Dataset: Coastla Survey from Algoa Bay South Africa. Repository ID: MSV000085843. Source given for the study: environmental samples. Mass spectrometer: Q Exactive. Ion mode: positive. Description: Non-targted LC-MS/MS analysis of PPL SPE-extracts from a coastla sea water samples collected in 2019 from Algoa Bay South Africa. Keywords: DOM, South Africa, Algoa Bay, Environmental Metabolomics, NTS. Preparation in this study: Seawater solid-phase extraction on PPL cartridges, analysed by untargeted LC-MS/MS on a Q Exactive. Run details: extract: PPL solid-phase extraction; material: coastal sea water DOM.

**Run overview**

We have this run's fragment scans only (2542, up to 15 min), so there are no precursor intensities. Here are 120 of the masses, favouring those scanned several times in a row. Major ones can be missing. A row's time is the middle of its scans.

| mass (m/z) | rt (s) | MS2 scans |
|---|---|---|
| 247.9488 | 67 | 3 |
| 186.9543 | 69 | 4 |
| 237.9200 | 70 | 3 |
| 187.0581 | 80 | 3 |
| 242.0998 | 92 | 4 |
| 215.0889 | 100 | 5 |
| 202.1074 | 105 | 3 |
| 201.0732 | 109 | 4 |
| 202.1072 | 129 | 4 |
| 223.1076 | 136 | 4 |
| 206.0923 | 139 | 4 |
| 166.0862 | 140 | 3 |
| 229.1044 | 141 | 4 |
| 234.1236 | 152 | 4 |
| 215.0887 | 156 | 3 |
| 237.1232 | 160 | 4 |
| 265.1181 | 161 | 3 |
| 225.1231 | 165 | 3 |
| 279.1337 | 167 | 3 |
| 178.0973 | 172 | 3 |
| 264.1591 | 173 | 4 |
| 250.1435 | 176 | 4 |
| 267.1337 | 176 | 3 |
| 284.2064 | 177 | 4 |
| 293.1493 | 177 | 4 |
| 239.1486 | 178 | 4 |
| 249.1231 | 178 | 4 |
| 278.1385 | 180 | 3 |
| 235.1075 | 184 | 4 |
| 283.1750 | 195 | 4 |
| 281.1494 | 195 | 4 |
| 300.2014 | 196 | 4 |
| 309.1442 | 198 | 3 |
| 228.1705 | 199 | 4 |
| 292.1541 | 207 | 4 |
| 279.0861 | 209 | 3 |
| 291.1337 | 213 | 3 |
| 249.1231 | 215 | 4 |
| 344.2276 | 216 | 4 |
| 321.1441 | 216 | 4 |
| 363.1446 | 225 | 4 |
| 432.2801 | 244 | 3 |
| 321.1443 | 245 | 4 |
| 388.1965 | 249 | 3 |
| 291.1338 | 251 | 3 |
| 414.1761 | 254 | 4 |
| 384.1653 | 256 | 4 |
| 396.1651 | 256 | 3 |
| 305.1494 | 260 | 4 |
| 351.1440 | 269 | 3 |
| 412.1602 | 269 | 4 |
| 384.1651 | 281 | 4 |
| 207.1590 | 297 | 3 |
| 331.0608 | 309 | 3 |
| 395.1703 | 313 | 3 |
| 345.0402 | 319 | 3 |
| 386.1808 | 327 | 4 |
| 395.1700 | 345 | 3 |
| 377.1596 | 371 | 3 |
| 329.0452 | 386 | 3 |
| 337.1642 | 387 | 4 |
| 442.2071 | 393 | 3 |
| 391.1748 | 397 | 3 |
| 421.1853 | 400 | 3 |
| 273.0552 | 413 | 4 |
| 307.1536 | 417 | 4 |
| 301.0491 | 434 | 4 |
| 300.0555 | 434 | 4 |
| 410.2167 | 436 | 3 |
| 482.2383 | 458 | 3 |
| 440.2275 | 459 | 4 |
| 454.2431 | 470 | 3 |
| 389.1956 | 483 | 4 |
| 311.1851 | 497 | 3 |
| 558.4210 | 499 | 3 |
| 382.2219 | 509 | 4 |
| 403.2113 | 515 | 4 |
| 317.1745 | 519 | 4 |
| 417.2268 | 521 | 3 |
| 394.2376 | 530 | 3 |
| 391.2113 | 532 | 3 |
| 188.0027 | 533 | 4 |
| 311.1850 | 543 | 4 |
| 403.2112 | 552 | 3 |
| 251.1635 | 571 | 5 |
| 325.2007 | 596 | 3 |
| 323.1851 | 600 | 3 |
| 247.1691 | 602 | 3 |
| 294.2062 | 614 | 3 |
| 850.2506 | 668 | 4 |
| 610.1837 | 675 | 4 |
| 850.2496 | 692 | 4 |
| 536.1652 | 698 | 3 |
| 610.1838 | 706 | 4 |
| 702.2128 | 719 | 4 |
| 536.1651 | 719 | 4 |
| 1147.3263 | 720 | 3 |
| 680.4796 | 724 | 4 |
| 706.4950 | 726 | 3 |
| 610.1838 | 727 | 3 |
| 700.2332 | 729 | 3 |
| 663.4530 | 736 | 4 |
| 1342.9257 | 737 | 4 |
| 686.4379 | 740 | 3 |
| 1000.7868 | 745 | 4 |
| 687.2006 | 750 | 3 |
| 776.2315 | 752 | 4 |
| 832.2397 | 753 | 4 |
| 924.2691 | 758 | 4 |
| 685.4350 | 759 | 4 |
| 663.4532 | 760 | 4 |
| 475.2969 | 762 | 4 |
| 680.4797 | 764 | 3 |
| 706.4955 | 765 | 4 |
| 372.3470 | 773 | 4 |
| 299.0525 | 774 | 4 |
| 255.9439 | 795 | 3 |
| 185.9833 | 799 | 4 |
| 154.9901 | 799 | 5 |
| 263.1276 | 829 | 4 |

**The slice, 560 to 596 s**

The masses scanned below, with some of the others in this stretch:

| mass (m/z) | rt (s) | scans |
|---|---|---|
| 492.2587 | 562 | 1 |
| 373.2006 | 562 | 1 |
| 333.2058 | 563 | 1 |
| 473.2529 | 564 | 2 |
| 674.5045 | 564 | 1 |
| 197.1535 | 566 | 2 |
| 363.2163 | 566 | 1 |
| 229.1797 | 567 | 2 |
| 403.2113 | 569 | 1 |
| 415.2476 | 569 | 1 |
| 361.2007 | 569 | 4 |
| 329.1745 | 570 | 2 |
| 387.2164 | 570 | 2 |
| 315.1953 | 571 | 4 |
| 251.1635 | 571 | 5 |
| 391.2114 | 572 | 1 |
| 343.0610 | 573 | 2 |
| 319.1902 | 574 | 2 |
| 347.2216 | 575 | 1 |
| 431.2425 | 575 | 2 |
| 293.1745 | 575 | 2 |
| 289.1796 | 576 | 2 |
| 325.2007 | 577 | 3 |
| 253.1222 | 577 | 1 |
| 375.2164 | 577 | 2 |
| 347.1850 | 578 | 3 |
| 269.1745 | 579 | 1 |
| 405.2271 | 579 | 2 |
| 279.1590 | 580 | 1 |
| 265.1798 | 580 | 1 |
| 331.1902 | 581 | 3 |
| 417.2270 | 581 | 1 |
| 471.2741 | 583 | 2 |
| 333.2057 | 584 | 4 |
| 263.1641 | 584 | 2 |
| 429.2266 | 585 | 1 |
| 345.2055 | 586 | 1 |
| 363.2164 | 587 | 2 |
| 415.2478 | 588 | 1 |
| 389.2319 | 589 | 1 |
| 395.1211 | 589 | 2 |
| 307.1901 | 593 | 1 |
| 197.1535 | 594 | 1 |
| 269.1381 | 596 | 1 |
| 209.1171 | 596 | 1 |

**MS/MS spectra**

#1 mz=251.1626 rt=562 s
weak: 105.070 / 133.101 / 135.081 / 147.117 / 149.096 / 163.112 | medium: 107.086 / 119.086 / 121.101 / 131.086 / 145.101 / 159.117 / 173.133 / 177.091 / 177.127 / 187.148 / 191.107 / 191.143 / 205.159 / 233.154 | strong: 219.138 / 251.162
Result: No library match. No formula scored well. Mass differences fit H2O to 233.154, CH2O2 to 205.159. Small ions: 173.133 C13H17+, 163.112 C11H15O+, 147.117 C11H15+, 131.086 C10H11+, 119.086 C9H11+, 107.086 C8H11+, 105.070 C8H9+.

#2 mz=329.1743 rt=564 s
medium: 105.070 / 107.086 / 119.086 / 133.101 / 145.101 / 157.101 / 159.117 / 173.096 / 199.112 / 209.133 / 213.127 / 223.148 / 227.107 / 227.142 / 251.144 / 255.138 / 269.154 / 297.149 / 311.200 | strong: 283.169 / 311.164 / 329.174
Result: Composition C20H25O4+; not identified further.
Fragment ions: 105.070 C8H9+; 107.086 C8H11+; 119.086 C9H11+; 157.101 C12H13+; 199.112 C14H15O+; 209.133 C16H17+; 213.127 C15H17O+; 223.148 C17H19+; 227.107 C15H15O2+; 251.144 C18H19O+ (loss of C2H6O3); 255.138 C17H19O2+ (loss of C3H6O2); 269.154 C18H21O2+ (loss of C2H4O2); 283.169 C19H23O2+ (loss of CH2O2); 297.149 C19H21O3+ (loss of CH4O); 311.164 C20H23O3+ (loss of H2O); 329.174 precursor

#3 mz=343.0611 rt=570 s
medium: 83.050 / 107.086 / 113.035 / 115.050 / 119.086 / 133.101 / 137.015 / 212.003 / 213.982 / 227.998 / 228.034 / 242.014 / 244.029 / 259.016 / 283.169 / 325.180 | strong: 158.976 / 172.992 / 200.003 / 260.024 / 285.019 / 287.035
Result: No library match. No formula scored well. Small ions: 119.086 C9H11+, 115.050 C4H7N2O2+, 113.035 C4H5N2O2+, 107.086 C8H11+.

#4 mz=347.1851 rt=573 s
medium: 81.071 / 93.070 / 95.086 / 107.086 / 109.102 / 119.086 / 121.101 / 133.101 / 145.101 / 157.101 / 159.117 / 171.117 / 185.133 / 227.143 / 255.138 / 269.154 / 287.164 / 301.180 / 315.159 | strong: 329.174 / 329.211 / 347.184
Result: Composition C20H27O5+; not identified further.
Fragment ions: 81.071 C6H9+; 93.070 C7H9+; 95.086 C7H11+; 107.086 C8H11+; 109.102 C8H13+; 119.086 C9H11+; 157.101 C12H13+; 171.117 C13H15+; 185.133 C14H17+; 227.143 C16H19O+; 255.138 C17H19O2+ (loss of C3H8O3); 269.154 C18H21O2+ (loss of C2H6O3); 287.164 C18H23O3+ (loss of C2H4O2); 301.180 C19H25O3+ (loss of CH2O2); 315.159 C19H23O4+ (loss of CH4O); 329.174 C20H25O4+ (loss of H2O); 347.184 precursor

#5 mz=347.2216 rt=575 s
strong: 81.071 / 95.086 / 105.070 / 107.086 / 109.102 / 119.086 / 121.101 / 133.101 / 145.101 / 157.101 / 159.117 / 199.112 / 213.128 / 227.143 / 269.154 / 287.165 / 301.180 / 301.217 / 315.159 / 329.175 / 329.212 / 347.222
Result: Ion C21H31O4+, likely [M+H]+ of C21H30O4; structure open.
Fragment ions: 81.071 C6H9+; 95.086 C7H11+; 105.070 C8H9+; 107.086 C8H11+; 109.102 C8H13+; 119.086 C9H11+; 157.101 C12H13+; 199.112 C14H15O+; 213.128 C15H17O+; 227.143 C16H19O+; 269.154 C18H21O2+; 287.165 C18H23O3+ (loss of C3H8O); 301.180 C19H25O3+ (loss of C2H6O); 301.217 C20H29O2+ (loss of CH2O2); 329.212 C21H29O3+ (loss of H2O); 347.222 precursor

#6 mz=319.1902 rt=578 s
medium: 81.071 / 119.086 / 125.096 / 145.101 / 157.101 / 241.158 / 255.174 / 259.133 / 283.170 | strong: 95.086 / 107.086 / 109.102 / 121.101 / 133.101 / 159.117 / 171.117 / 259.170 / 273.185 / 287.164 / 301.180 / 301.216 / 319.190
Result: Composition C19H27O4+; not identified further.
Fragment ions: 81.071 C6H9+; 95.086 C7H11+; 107.086 C8H11+; 109.102 C8H13+; 119.086 C9H11+; 125.096 C8H13O+; 157.101 C12H13+; 171.117 C13H15+; 241.158 C17H21O+ (loss of C2H6O3); 255.174 C18H23O+ (loss of CH2O2 + H2O); 259.133 C16H19O3+ (loss of C3H8O); 259.170 C17H23O2+ (loss of C2H4O2); 273.185 C18H25O2+ (loss of CH2O2); 283.170 C19H23O2+ (loss of 2 H2O); 287.164 C18H23O3+ (loss of CH4O); 301.180 C19H25O3+ (loss of H2O); 319.190 precursor

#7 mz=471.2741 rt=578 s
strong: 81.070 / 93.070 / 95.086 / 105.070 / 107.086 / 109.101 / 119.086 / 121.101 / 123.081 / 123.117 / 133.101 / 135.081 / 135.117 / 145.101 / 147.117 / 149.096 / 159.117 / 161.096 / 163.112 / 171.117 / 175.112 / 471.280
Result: Composition C28H39O6+; not identified further.
Fragment ions: 81.070 C6H9+; 93.070 C7H9+; 95.086 C7H11+; 105.070 C8H9+; 107.086 C8H11+; 109.101 C8H13+; 119.086 C9H11+; 123.117 C9H15+; 135.117 C10H15+; 147.117 C11H15+; 163.112 C11H15O+; 171.117 C13H15+; 175.112 C12H15O+; 471.280 precursor

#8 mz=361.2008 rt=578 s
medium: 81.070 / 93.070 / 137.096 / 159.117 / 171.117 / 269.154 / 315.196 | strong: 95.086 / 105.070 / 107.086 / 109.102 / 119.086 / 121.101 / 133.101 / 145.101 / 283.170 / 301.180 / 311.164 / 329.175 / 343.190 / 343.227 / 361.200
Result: Composition C21H29O5+; not identified further.
Fragment ions: 81.070 C6H9+; 93.070 C7H9+; 95.086 C7H11+; 105.070 C8H9+; 107.086 C8H11+; 109.102 C8H13+; 119.086 C9H11+; 137.096 C9H13O+; 171.117 C13H15+; 269.154 C18H21O2+ (loss of C3H8O3); 283.170 C19H23O2+ (loss of C2H6O3); 301.180 C19H25O3+ (loss of C2H4O2); 311.164 C20H23O3+; 315.196 C20H27O3+ (loss of CH2O2); 329.175 C20H25O4+ (loss of CH4O); 343.190 C21H27O4+ (loss of H2O); 361.200 precursor

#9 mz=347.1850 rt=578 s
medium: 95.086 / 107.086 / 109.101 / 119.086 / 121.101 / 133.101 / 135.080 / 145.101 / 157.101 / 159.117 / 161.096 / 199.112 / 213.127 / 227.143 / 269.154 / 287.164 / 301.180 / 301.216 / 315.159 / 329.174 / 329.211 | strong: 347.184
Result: Composition C20H27O5+; not identified further.
Fragment ions: 95.086 C7H11+; 107.086 C8H11+; 109.101 C8H13+; 119.086 C9H11+; 157.101 C12H13+; 199.112 C14H15O+; 213.127 C15H17O+; 227.143 C16H19O+; 269.154 C18H21O2+ (loss of C2H6O3); 287.164 C18H23O3+ (loss of C2H4O2); 301.180 C19H25O3+ (loss of CH2O2); 315.159 C19H23O4+ (loss of CH4O); 329.174 C20H25O4+ (loss of H2O); 347.184 precursor

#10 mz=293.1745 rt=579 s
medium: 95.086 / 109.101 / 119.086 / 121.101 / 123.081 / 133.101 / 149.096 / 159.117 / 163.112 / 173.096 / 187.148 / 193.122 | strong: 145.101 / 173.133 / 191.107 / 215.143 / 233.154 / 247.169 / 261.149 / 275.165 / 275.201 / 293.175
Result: Ion C17H25O4+, likely [M+H]+ of C17H24O4; structure open.
Fragment ions: 95.086 C7H11+; 109.101 C8H13+; 119.086 C9H11+; 163.112 C11H15O+; 173.133 C13H17+; 187.148 C14H19+; 191.107 C12H15O2+; 193.122 C12H17O2+; 215.143 C15H19O+ (loss of C2H6O3); 233.154 C15H21O2+ (loss of C2H4O2); 247.169 C16H23O2+ (loss of CH2O2); 261.149 C16H21O3+ (loss of CH4O); 275.165 C17H23O3+ (loss of H2O); 293.175 precursor

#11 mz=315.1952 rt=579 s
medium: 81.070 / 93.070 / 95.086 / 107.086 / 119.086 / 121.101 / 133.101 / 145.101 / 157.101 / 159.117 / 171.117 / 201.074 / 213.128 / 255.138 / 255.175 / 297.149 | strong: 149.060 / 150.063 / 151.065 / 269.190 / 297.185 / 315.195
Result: Composition C20H27O3+; not identified further.
Fragment ions: 81.070 C6H9+; 93.070 C7H9+; 95.086 C7H11+; 107.086 C8H11+; 119.086 C9H11+; 149.060 C9H9O2+; 157.101 C12H13+; 171.117 C13H15+; 213.128 C15H17O+; 255.138 C17H19O2+ (loss of C3H8O); 255.175 C18H23O+ (loss of C2H4O2); 269.190 C19H25O+ (loss of CH2O2); 297.185 C20H25O2+ (loss of H2O); 315.195 precursor

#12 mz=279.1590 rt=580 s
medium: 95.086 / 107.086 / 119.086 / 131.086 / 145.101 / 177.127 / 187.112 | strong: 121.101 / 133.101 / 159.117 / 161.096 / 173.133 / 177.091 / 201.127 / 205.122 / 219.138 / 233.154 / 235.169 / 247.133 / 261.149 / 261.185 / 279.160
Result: Ion C16H23O4+, likely [M+H]+ of C16H22O4; structure open.
Fragment ions: 95.086 C7H11+; 107.086 C8H11+; 119.086 C9H11+; 131.086 C10H11+; 173.133 C13H17+; 177.091 C11H13O2+; 177.127 C12H17O+; 187.112 C13H15O+ (loss of C3H8O3); 201.127 C14H17O+ (loss of C2H6O3); 205.122 C13H17O2+ (loss of C3H6O2); 219.138 C14H19O2+ (loss of C2H4O2); 233.154 C15H21O2+ (loss of CH2O2); 235.169 C15H23O2+ (loss of CO2); 247.133 C15H19O3+ (loss of CH4O); 261.149 C16H21O3+ (loss of H2O); 279.160 precursor

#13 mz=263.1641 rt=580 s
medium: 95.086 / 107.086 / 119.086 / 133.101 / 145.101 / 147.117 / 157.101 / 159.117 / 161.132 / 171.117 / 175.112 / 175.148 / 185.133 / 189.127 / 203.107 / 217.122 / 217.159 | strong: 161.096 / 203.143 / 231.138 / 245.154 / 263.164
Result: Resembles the [M+H]+ spectrum of parthenolide (C=C1C(=O)OC2C1CCC(C)=CCCC1(C)OC21, m/z 249.1485); the precursor differs by +CH2. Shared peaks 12, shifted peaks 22. Formula C16H22O3, [M+H]+. The formula is firmer than the structure.
Fragment ions: 95.086 C7H11+; 107.086 C8H11+; 119.086 C9H11+; 147.117 C11H15+; 157.101 C12H13+; 161.132 C12H17+; 171.117 C13H15+ (loss of C3H8O3); 175.112 C12H15O+ (loss of C4H8O2); 175.148 C13H19+ (loss of C3H4O3); 185.133 C14H17+ (loss of C2H6O3); 189.127 C13H17O+ (loss of C3H6O2); 203.107 C13H15O2+ (loss of C3H8O); 203.143 C14H19O+ (loss of C2H4O2); 217.122 C14H17O2+ (loss of C2H6O); 217.159 C15H21O+ (loss of CH2O2); 231.138 C15H19O2+ (loss of CH4O); 245.154 C16H21O2+ (loss of H2O); 263.164 precursor

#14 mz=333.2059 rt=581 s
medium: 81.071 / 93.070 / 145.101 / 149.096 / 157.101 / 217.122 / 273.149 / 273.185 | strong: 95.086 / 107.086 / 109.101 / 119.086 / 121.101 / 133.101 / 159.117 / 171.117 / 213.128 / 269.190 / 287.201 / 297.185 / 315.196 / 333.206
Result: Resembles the [M+H]+ spectrum of 3,8,12,16-tetramethyl-7,18-dioxatricyclo[13.3.0.06,8]octadeca-2,11,15-trien-17-one (CC1=CCCC2(C)OC2CCC(C)=CC2OC(=O)C(C)=C2CC1, m/z 317.2111); the precursor differs by +O. 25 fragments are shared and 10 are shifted. So [M+H]+ of C20H28O4. The scaffold is a hypothesis.
Fragment ions: 81.071 C6H9+; 93.070 C7H9+; 95.086 C7H11+; 107.086 C8H11+; 109.101 C8H13+; 119.086 C9H11+; 157.101 C12H13+; 171.117 C13H15+; 213.128 C15H17O+; 217.122 C14H17O2+; 269.190 C19H25O+ (loss of CH2O2 + H2O); 273.185 C18H25O2+ (loss of C2H4O2); 287.201 C19H27O2+ (loss of CH2O2); 297.185 C20H25O2+ (loss of 2 H2O); 315.196 C20H27O3+ (loss of H2O); 333.206 precursor

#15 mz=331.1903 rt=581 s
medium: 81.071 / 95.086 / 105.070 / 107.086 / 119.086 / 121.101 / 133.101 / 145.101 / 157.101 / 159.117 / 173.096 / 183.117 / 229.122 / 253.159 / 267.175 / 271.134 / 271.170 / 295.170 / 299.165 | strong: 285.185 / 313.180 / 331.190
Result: Composition C20H27O4+; not identified further.
Fragment ions: 81.071 C6H9+; 95.086 C7H11+; 105.070 C8H9+; 107.086 C8H11+; 119.086 C9H11+; 157.101 C12H13+; 183.117 C14H15+; 229.122 C15H17O2+; 253.159 C18H21O+ (loss of C2H6O3); 267.175 C19H23O+ (loss of CH2O2 + H2O); 271.134 C17H19O3+ (loss of C3H8O); 271.170 C18H23O2+ (loss of C2H4O2); 285.185 C19H25O2+ (loss of CH2O2); 295.170 C20H23O2+ (loss of 2 H2O); 299.165 C19H23O3+ (loss of CH4O); 313.180 C20H25O3+ (loss of H2O); 331.190 precursor

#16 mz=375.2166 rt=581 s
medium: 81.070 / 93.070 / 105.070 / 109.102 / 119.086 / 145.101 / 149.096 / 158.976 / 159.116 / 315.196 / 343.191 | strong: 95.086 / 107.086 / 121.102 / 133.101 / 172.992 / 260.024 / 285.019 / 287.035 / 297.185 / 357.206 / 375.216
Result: Ion C22H31O5+, likely [M+H]+ of C22H30O5; structure open.
Fragment ions: 81.070 C6H9+; 93.070 C7H9+; 95.086 C7H11+; 105.070 C8H9+; 107.086 C8H11+; 109.102 C8H13+; 119.086 C9H11+; 297.185 C20H25O2+ (loss of C2H6O3); 315.196 C20H27O3+ (loss of C2H4O2); 343.191 C21H27O4+ (loss of CH4O); 357.206 C22H29O4+ (loss of H2O); 375.216 precursor

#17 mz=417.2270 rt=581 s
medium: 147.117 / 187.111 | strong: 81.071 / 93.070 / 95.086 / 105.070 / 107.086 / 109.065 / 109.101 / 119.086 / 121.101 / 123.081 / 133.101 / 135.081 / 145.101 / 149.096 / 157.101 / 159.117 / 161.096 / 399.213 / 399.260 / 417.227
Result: Composition C24H33O6+; not identified further.
Fragment ions: 81.071 C6H9+; 93.070 C7H9+; 95.086 C7H11+; 105.070 C8H9+; 107.086 C8H11+; 109.065 C7H9O+; 109.101 C8H13+; 119.086 C9H11+; 147.117 C11H15+; 157.101 C12H13+; 187.111 C13H15O+; 417.227 precursor

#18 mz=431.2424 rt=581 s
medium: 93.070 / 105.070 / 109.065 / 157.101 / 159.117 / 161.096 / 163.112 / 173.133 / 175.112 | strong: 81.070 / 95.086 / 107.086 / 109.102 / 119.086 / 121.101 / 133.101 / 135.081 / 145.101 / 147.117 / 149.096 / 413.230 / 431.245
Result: Ion C25H35O6+, likely [M+H]+ of C25H34O6; structure open.
Fragment ions: 81.070 C6H9+; 93.070 C7H9+; 95.086 C7H11+; 105.070 C8H9+; 107.086 C8H11+; 109.065 C7H9O+; 109.102 C8H13+; 119.086 C9H11+; 147.117 C11H15+; 157.101 C12H13+; 163.112 C11H15O+; 173.133 C13H17+; 175.112 C12H15O+; 431.245 precursor

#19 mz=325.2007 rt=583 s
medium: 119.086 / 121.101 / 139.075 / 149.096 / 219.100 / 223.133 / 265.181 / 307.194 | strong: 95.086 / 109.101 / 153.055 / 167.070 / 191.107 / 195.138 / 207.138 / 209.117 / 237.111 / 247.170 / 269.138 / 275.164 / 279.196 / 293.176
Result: Composition C18H29O5+; not identified further.
Fragment ions: 95.086 C7H11+; 109.101 C8H13+; 119.086 C9H11+; 139.075 C8H11O2+; 153.055 C8H9O3+; 167.070 C9H11O3+; 191.107 C12H15O2+; 195.138 C12H19O2+; 207.138 C13H19O2+; 209.117 C12H17O3+; 223.133 C13H19O3+; 247.170 C16H23O2+ (loss of C2H6O3); 265.181 C16H25O3+ (loss of C2H4O2); 269.138 C14H21O5+ (loss of C4H8); 275.164 C17H23O3+; 279.196 C17H27O3+ (loss of CH2O2)
Ranked candidates for C18H28O5 [M+H]+: CC(C)C1C(=O)OC2OC3(C)CCC4C(C)CCC1(C)C24OO3: 6%; 8a-butoxy-3,3,6,6,8,8-hexamethyl-1,2-benzodioxine-5,7-dione, CCCCOC12OOC(C)(C)C=C1C(=O)C(C)(C)C(=O)C2(C)C: 4%; not listed: 90%

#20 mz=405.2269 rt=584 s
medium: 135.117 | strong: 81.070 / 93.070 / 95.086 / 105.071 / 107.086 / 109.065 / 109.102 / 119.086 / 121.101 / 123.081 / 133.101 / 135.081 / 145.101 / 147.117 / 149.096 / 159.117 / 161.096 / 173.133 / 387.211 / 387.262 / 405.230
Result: Composition C23H33O6+; not identified further.
Fragment ions: 81.070 C6H9+; 93.070 C7H9+; 95.086 C7H11+; 105.071 C8H9+; 107.086 C8H11+; 109.065 C7H9O+; 109.102 C8H13+; 119.086 C9H11+; 135.117 C10H15+; 147.117 C11H15+; 173.133 C13H17+; 405.230 precursor

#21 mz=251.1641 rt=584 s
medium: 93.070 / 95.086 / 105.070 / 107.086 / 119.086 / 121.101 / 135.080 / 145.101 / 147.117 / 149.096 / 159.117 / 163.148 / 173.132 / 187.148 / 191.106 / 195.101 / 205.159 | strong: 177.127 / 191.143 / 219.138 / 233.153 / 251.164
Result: Ion C15H23O3+, likely [M+H]+ of C15H22O3; structure open.
Fragment ions: 93.070 C7H9+; 95.086 C7H11+; 105.070 C8H9+; 107.086 C8H11+; 119.086 C9H11+; 147.117 C11H15+; 163.148 C12H19+ (loss of C3H4O3); 173.132 C13H17+ (loss of C2H6O3); 177.127 C12H17O+ (loss of C3H6O2); 187.148 C14H19+ (loss of CH2O2 + H2O); 191.106 C12H15O2+ (loss of C3H8O); 191.143 C13H19O+ (loss of C2H4O2); 195.101 C11H15O3+ (loss of C4H8); 205.159 C14H21O+ (loss of CH2O2); 219.138 C14H19O2+ (loss of CH4O); 233.153 C15H21O2+ (loss of H2O); 251.164 precursor

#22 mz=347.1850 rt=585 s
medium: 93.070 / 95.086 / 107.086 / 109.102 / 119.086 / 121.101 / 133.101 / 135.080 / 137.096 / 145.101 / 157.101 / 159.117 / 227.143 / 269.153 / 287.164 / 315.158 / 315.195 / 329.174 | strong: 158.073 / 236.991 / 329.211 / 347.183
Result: Composition C20H27O5+; not identified further.
Fragment ions: 93.070 C7H9+; 95.086 C7H11+; 107.086 C8H11+; 109.102 C8H13+; 119.086 C9H11+; 137.096 C9H13O+; 157.101 C12H13+; 158.073 C11H10O+•; 227.143 C16H19O+; 269.153 C18H21O2+ (loss of C2H6O3); 287.164 C18H23O3+ (loss of C2H4O2); 315.158 C19H23O4+ (loss of CH4O); 347.183 precursor

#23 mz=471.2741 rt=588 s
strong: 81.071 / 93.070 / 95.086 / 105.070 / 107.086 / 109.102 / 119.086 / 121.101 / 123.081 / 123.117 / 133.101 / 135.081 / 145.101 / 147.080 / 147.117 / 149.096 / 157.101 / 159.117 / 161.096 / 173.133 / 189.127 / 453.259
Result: Composition C28H39O6+; not identified further.
Fragment ions: 81.071 C6H9+; 93.070 C7H9+; 95.086 C7H11+; 105.070 C8H9+; 107.086 C8H11+; 109.102 C8H13+; 119.086 C9H11+; 123.117 C9H15+; 147.080 C10H11O+; 147.117 C11H15+; 157.101 C12H13+; 173.133 C13H17+; 189.127 C13H17O+

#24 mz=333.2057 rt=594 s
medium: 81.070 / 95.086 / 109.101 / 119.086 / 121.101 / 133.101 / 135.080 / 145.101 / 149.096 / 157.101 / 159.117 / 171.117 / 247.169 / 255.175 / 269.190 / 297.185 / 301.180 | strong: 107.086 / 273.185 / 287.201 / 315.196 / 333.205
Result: Composition C20H29O4+; not identified further.
Fragment ions: 81.070 C6H9+; 95.086 C7H11+; 107.086 C8H11+; 109.101 C8H13+; 119.086 C9H11+; 157.101 C12H13+; 171.117 C13H15+; 247.169 C16H23O2+ (loss of C4H6O2); 255.175 C18H23O+ (loss of C2H6O3); 269.190 C19H25O+ (loss of CH2O2 + H2O); 273.185 C18H25O2+ (loss of C2H4O2); 287.201 C19H27O2+ (loss of CH2O2); 297.185 C20H25O2+ (loss of 2 H2O); 301.180 C19H25O3+ (loss of CH4O); 315.196 C20H27O3+ (loss of H2O); 333.205 precursor

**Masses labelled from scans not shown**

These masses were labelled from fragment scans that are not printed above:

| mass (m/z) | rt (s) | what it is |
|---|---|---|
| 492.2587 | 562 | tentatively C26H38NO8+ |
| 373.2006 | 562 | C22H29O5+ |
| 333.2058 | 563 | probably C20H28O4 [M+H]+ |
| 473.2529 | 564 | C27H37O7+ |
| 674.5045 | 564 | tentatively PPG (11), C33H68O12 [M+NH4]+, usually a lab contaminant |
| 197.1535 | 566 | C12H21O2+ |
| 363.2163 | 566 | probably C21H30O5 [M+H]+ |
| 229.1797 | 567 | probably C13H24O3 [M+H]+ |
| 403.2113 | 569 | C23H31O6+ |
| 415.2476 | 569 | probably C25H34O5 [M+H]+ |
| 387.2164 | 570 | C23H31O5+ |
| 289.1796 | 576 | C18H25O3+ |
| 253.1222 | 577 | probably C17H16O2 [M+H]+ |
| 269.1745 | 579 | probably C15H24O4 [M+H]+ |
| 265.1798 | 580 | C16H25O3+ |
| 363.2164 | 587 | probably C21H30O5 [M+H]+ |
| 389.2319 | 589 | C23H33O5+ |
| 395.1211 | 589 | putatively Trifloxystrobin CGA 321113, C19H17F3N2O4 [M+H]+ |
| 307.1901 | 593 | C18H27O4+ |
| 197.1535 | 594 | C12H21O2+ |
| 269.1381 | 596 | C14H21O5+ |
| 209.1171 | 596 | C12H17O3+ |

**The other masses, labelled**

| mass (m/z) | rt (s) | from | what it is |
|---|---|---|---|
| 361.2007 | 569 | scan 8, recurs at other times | C21H29O5+ (perhaps background, or a peak's tail) |
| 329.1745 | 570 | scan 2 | C20H25O4+ |
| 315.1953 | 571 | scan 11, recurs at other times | C20H27O3+ (perhaps background, or a peak's tail) |
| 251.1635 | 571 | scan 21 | probably C15H22O3 [M+H]+ |
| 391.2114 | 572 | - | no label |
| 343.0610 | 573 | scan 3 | no label |
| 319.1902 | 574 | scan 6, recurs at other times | C19H27O4+ (perhaps background, or a peak's tail) |
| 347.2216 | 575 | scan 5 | probably C21H30O4 [M+H]+ |
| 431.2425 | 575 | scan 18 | probably C25H34O6 [M+H]+ |
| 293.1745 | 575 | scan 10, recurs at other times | probably C17H24O4 [M+H]+ (perhaps background, or a peak's tail) |
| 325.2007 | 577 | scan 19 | C18H29O5+ |
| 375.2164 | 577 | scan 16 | probably C22H30O5 [M+H]+ |
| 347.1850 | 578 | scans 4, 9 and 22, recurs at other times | C20H27O5+ (perhaps background, or a peak's tail) |
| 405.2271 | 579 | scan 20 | C23H33O6+ |
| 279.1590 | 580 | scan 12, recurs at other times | probably C16H22O4 [M+H]+ (perhaps background, or a peak's tail) |
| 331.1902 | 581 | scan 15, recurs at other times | C20H27O4+ (perhaps background, or a peak's tail) |
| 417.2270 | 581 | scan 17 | C24H33O6+ |
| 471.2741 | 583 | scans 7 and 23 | C28H39O6+ |
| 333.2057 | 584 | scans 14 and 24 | probably C20H28O4 [M+H]+ |
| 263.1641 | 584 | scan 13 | probably C16H22O3 [M+H]+ |
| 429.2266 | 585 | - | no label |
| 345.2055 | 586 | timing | probably [M+H-H2O]+ of the molecule that gives 363.2164 (C21H30O5) |
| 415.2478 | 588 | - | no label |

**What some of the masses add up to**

- At 587 s, 2 masses probably come from one molecule, C21H30O5: 363.2164 [M+H]+ and 345.2055 [M+H-H2O]+.